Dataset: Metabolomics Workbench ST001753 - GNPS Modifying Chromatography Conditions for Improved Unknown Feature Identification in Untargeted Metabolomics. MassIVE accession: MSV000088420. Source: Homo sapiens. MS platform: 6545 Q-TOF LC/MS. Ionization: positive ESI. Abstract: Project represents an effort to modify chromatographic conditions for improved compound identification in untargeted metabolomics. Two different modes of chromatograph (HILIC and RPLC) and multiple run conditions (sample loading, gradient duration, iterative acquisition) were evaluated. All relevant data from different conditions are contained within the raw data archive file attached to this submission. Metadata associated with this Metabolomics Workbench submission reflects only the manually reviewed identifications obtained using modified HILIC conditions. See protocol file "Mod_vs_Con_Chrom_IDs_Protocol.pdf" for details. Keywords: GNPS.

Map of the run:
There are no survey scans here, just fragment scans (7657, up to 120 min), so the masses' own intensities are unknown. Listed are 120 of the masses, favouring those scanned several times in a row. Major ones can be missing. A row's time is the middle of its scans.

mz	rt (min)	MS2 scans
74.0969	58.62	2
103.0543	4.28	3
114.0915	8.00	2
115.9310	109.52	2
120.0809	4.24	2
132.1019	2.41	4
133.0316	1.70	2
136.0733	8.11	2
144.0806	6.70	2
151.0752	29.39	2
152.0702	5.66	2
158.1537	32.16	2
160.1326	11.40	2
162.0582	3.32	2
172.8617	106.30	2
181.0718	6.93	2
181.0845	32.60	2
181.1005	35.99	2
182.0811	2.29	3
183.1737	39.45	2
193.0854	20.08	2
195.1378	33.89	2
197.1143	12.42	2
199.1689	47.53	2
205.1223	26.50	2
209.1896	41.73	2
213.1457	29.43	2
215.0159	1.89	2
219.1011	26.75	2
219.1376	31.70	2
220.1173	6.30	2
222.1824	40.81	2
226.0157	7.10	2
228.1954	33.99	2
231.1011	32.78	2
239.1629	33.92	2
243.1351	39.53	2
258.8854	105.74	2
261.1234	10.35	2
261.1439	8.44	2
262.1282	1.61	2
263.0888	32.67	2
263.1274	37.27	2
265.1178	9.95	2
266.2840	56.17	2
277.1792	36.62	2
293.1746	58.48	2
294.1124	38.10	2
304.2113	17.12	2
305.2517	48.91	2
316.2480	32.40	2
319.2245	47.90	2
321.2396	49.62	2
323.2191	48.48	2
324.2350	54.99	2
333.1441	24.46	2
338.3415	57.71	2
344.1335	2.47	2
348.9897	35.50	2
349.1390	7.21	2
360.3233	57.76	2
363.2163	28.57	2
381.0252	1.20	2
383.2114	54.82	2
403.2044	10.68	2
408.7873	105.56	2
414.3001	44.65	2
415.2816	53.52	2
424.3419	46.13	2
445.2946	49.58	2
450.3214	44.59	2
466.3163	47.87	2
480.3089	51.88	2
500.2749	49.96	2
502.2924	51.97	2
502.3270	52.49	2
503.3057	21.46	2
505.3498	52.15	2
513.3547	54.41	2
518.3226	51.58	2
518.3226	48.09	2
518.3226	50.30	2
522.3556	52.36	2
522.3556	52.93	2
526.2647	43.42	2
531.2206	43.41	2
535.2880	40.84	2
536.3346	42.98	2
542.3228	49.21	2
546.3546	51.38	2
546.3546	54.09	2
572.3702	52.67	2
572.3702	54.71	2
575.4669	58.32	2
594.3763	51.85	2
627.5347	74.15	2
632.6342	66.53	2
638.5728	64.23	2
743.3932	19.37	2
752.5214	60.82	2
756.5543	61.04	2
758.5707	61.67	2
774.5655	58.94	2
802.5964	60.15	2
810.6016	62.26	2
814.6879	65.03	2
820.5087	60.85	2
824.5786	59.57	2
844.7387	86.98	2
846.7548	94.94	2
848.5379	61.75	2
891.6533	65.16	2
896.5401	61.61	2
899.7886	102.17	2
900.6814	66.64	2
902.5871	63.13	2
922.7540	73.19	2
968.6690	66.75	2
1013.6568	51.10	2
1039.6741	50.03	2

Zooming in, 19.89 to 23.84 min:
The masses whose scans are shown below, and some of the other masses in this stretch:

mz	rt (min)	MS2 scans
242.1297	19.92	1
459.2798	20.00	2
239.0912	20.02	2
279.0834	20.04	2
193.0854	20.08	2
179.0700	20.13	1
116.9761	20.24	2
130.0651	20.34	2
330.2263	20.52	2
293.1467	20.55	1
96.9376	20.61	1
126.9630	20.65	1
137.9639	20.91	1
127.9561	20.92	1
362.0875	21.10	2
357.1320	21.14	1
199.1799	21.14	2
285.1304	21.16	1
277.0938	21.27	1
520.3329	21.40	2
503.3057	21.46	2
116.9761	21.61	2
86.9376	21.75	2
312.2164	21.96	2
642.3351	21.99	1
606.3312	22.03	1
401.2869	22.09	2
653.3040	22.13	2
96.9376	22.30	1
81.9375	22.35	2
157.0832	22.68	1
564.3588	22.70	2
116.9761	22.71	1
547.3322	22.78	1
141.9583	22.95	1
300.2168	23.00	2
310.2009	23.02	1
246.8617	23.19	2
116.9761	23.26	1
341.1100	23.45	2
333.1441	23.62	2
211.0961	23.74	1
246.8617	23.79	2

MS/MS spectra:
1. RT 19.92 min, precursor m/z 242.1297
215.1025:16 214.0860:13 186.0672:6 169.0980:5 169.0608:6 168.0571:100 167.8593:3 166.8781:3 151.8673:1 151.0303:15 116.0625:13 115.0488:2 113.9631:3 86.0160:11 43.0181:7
threo-Dihydrobupropion, CC(NC(C)(C)C)C(O)c1cccc(Cl)c1 or a close isomer (C13H20ClNO, [M+H]+). Likely class: Benzene and substituted derivatives.
Fragment ions: 43.0181: C2H3O+ loss of C11H18ClN | 116.0625: C9H8+• | 168.0571: C9H11ClN+ loss of C4H10O | 186.0672: C9H13ClNO+ loss of C4H8
Ranked candidates for C13H20ClNO [M+H]+: 0.34 threo-Dihydrobupropion, CC(NC(C)(C)C)C(O)c1cccc(Cl)c1 | 0.66 not listed

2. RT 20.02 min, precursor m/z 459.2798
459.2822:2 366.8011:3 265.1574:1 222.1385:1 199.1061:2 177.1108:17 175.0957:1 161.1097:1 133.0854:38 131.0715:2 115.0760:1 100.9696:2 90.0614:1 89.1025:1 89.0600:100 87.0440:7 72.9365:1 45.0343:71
Ion formula C20H43O11+; adduct and structure open. Likely class: Organooxygen compounds.
Fragment ions: 45.0343: C2H5O+ | 87.0440: C4H7O2+ | 89.0600: C4H9O2+ | 133.0854: C6H13O3+ | 177.1108: C8H17O4+ | 459.2822: C20H43O11+ precursor

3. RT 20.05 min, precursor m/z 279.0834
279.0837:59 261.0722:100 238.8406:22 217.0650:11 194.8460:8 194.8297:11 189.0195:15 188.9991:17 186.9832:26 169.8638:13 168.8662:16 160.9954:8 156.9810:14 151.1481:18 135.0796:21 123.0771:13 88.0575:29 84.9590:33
Tentative composition C12H16NaO6+. Much of the strong signal is not assigned to this ion.

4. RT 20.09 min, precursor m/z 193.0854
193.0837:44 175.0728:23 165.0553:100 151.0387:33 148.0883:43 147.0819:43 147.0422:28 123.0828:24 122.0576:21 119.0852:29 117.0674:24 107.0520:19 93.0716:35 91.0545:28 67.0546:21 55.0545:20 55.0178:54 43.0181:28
Ion formula C11H13O3+; adduct and structure open. This scan alone may not settle the call.
Fragment ions: 43.0181: C2H3O+ loss of C9H10O2 | 55.0178: C3H3O+ loss of C8H10O2 | 55.0545: C4H7+ loss of C7H6O3 | 67.0546: C5H7+ loss of C6H6O3 | 91.0545: C7H7+ loss of C4H6O3 | 119.0852: C9H11+ loss of C2H2O3 | 148.0883: C10H12O+• | 151.0387: C8H7O3+ loss of C3H6 | 165.0553: C9H9O3+ loss of C2H4 | 193.0837: C11H13O3+ precursor

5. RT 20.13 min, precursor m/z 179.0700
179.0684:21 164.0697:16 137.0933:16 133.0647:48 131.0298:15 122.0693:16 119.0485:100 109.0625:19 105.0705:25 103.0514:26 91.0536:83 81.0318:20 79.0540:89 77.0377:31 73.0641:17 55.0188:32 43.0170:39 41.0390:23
Ion formula C10H11O3+; adduct and structure open.
Fragment ions: 41.0390: C3H5+ loss of C7H6O3 | 43.0170: C2H3O+ loss of C8H8O2 | 77.0377: C6H5+ loss of C4H6O3 | 79.0540: C6H7+ loss of C4H4O3 | 91.0536: C7H7+ loss of C3H4O3 | 105.0705: C8H9+ loss of C2H2O3 | 119.0485: C8H7O+ loss of C2H4O2 | 133.0647: C9H9O+ loss of CH2O2 | 179.0684: C10H11O3+ precursor

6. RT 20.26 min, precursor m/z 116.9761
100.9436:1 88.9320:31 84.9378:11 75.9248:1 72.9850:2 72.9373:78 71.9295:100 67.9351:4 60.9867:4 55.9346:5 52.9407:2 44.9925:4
Likely inorganic or metal-containing ion.

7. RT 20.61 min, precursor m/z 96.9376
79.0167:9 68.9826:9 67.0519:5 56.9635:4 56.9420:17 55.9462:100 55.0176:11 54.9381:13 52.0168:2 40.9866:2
Likely inorganic or metal-containing ion.

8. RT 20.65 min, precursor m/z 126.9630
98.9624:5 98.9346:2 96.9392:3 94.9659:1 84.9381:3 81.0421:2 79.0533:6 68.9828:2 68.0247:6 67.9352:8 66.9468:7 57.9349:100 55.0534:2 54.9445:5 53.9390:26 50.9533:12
Likely inorganic or metal-containing ion.

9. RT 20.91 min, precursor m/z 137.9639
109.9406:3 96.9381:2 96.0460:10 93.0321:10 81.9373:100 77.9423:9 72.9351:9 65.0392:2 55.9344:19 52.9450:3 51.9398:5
Likely inorganic or metal-containing ion.

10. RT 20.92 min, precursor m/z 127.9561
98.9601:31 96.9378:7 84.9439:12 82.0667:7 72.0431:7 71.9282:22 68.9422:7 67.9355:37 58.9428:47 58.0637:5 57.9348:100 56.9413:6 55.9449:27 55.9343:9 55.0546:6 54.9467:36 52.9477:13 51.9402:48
Likely inorganic or metal-containing ion.

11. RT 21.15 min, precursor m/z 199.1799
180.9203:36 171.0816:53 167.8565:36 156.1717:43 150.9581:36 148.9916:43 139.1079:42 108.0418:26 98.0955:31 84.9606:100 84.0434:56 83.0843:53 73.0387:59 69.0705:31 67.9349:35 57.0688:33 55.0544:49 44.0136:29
Tentative composition C11H23N2O+. The call may need more than this one scan. Much of the strong signal is not assigned to this ion.

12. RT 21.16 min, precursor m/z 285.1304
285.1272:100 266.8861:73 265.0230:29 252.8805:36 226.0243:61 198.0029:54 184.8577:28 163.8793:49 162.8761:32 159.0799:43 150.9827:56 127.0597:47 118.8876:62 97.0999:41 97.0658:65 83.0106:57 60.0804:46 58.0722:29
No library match. No confident formula. Small ions: 60.0804 C3H10N+.

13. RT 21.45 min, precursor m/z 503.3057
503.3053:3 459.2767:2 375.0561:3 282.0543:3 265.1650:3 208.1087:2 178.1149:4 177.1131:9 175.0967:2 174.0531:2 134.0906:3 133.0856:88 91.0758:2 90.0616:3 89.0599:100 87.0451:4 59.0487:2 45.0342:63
Tentative: undecaethylene glycol (C22H46O12, [M+H]+), OCCOCCOCCOCCOCCOCCOCCOCCOCCOCCOCCO, or a close isomer. Compound class: Organooxygen compounds.
Fragment ions: 89.0599: C4H9O2+ | 133.0856: C6H13O3+ | 175.0967: C8H15O4+ | 265.1650: C12H25O6+ | 503.3053: C22H47O12+ precursor

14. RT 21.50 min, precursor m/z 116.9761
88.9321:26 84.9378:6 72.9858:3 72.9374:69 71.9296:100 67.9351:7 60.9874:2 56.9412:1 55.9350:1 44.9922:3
Likely inorganic or metal-containing ion.

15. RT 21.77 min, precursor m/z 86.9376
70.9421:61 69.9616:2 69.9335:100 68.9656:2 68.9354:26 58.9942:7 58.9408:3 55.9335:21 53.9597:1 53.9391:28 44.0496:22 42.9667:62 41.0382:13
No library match. No confident formula.

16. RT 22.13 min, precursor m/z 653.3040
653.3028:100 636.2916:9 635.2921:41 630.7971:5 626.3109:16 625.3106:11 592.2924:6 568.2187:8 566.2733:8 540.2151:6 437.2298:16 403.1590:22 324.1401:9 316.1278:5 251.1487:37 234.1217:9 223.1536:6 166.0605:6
Likely formula C31H40N8O8 ([M+H]+, ion C31H41N8O8+). Likely class: Carboxylic acids and derivatives.
Fragment ions: 166.0605: C7H8N3O2+ | 316.1278: C16H18N3O4+ | 625.3106: C30H41N8O7+ loss of CO | 635.2921: C31H39N8O7+ loss of H2O | 653.3028: C31H41N8O8+ precursor
Ranked candidates for C31H40N8O8 [M+H]+: 0.11 CCC(C)C1NC(=O)C(Cc2cnc[nH]2)NC(=O)C(Cc2c[nH]c3ccccc23)NC(=O)C(CCC(=O)O)NC(=O)C(CO)NC1=O (in silico) | 0.05 CC(C)CC1NC(=O)C(Cc2cnc[nH]2)NC(=O)C(Cc2c[nH]c3ccccc23)NC(=O)C(CCC(=O)O)NC(=O)C(CO)NC1=O (in silico) | 0.84 not listed

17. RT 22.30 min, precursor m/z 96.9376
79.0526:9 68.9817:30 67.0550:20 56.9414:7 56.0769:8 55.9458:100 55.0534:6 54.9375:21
Likely inorganic or metal-containing ion.

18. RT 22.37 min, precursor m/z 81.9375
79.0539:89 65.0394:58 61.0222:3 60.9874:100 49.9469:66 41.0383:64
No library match. No confident formula.

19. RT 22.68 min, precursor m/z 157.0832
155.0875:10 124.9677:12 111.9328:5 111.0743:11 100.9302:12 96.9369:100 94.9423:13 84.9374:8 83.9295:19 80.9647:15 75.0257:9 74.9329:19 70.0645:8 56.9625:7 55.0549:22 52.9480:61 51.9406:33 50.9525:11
Likely inorganic or metal-containing ion.

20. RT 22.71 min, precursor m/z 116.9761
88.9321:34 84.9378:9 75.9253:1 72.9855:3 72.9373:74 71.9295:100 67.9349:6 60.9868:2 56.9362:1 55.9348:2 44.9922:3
Likely inorganic or metal-containing ion.

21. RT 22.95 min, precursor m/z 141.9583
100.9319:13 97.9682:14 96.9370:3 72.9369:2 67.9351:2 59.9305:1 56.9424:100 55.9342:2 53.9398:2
Likely inorganic or metal-containing ion.

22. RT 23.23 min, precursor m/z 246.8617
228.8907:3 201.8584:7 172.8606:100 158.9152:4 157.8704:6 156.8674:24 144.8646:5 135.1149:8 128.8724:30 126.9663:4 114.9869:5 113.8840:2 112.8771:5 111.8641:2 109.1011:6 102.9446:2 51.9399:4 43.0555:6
Likely inorganic or metal-containing ion.

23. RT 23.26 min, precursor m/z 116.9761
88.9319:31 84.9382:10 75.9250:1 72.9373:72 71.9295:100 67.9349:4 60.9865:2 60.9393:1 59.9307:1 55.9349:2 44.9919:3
Likely inorganic or metal-containing ion.

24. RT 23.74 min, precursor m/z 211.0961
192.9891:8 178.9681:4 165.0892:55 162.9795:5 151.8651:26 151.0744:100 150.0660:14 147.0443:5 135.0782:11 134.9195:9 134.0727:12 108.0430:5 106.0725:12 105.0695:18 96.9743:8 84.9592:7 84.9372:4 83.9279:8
Tentative composition C11H15O4+. The call may need more than this one scan.
Fragment ions: 105.0695: C8H9+ loss of C3H6O4 | 134.0727: C9H10O+• | 147.0443: C9H7O2+ | 151.0744: C9H11O2+ loss of C2H4O2
Ranked candidates for C11H14O4 [M+H]+: 0.17 3-(3,5-dimethoxyphenyl)propanoic acid, COc1cc(CCC(=O)O)cc(OC)c1 | 0.05 COc1ccc(CCC(=O)O)cc1OC | 0.78 not listed

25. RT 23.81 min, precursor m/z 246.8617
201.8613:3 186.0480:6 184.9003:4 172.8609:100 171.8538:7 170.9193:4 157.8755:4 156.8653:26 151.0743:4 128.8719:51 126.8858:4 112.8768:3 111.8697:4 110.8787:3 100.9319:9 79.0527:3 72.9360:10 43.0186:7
Likely inorganic or metal-containing ion.

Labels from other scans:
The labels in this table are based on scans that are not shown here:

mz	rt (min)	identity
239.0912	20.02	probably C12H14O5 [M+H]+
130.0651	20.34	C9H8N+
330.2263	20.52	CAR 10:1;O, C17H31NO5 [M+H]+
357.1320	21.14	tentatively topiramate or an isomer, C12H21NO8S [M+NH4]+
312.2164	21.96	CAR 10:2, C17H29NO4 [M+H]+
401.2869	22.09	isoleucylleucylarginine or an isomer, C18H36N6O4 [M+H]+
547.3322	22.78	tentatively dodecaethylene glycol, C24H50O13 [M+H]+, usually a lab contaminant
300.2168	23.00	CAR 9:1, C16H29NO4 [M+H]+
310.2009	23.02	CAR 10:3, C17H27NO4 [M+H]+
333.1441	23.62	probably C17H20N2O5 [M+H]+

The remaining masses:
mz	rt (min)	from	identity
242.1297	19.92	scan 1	threo-Dihydrobupropion or an isomer, C13H20ClNO [M+H]+
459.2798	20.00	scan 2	C20H43O11+, in a PEG-type series, so probably a contaminant
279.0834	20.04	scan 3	tentatively C12H16NaO6+ (the spectrum may be mixed)
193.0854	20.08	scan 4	probably C11H13O3+
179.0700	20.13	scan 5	C10H11O3+
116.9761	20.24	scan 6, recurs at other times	probably an inorganic or metal-containing ion (perhaps background, or a peak's tail)
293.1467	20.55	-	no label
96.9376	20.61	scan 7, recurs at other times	probably an inorganic or metal-containing ion (perhaps background, or a peak's tail)
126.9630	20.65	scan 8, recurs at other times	probably an inorganic or metal-containing ion (perhaps background, or a peak's tail)
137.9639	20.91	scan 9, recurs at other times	probably an inorganic or metal-containing ion (perhaps background, or a peak's tail)
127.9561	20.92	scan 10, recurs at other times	probably an inorganic or metal-containing ion (perhaps background, or a peak's tail)
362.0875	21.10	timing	probably [M+Na]+ of the molecule that gives 357.1320 (tentatively topiramate or an isomer)
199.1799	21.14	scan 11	tentatively C11H23N2O+ (the spectrum may be mixed)
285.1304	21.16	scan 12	no label
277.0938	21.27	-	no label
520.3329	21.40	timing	probably [M+NH4]+ of the molecule that gives 503.3057 (tentatively undecaethylene glycol or an isomer), usually a lab contaminant
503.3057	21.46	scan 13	tentatively undecaethylene glycol or an isomer, C22H46O12 [M+H]+, usually a lab contaminant
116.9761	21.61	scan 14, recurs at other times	probably an inorganic or metal-containing ion (perhaps background, or a peak's tail)
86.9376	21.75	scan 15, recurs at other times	no label (perhaps background, or a peak's tail)
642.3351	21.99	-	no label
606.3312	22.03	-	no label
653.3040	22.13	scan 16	probably C31H40N8O8 [M+H]+
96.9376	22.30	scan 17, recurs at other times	probably an inorganic or metal-containing ion (perhaps background, or a peak's tail)
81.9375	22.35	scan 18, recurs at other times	no label (perhaps background, or a peak's tail)
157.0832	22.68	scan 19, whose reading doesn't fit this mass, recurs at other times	no label (perhaps background, or a peak's tail)
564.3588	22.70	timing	probably [M+NH4]+ of the molecule that gives 547.3322 (tentatively dodecaethylene glycol), usually a lab contaminant
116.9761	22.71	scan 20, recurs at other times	probably an inorganic or metal-containing ion (perhaps background, or a peak's tail)
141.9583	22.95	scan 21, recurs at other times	probably an inorganic or metal-containing ion (perhaps background, or a peak's tail)
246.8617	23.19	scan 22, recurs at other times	probably an inorganic or metal-containing ion (perhaps background, or a peak's tail)
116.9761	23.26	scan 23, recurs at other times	probably an inorganic or metal-containing ion (perhaps background, or a peak's tail)
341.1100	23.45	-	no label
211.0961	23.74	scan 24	tentatively C11H15O4+
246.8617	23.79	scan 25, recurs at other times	probably an inorganic or metal-containing ion (perhaps background, or a peak's tail)

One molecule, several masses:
- At 21.14 min, 2 masses probably come from one molecule, tentatively topiramate or an isomer (C12H21NO8S): 357.1320 [M+NH4]+ and 362.0875 [M+Na]+.
- At 21.46 min, 2 masses probably come from one molecule, tentatively undecaethylene glycol or an isomer (C22H46O12), usually a lab contaminant: 503.3057 [M+H]+ and 520.3329 [M+NH4]+.
- At 22.78 min, 2 masses probably come from one molecule, tentatively dodecaethylene glycol (C24H50O13), usually a lab contaminant: 547.3322 [M+H]+ and 564.3588 [M+NH4]+.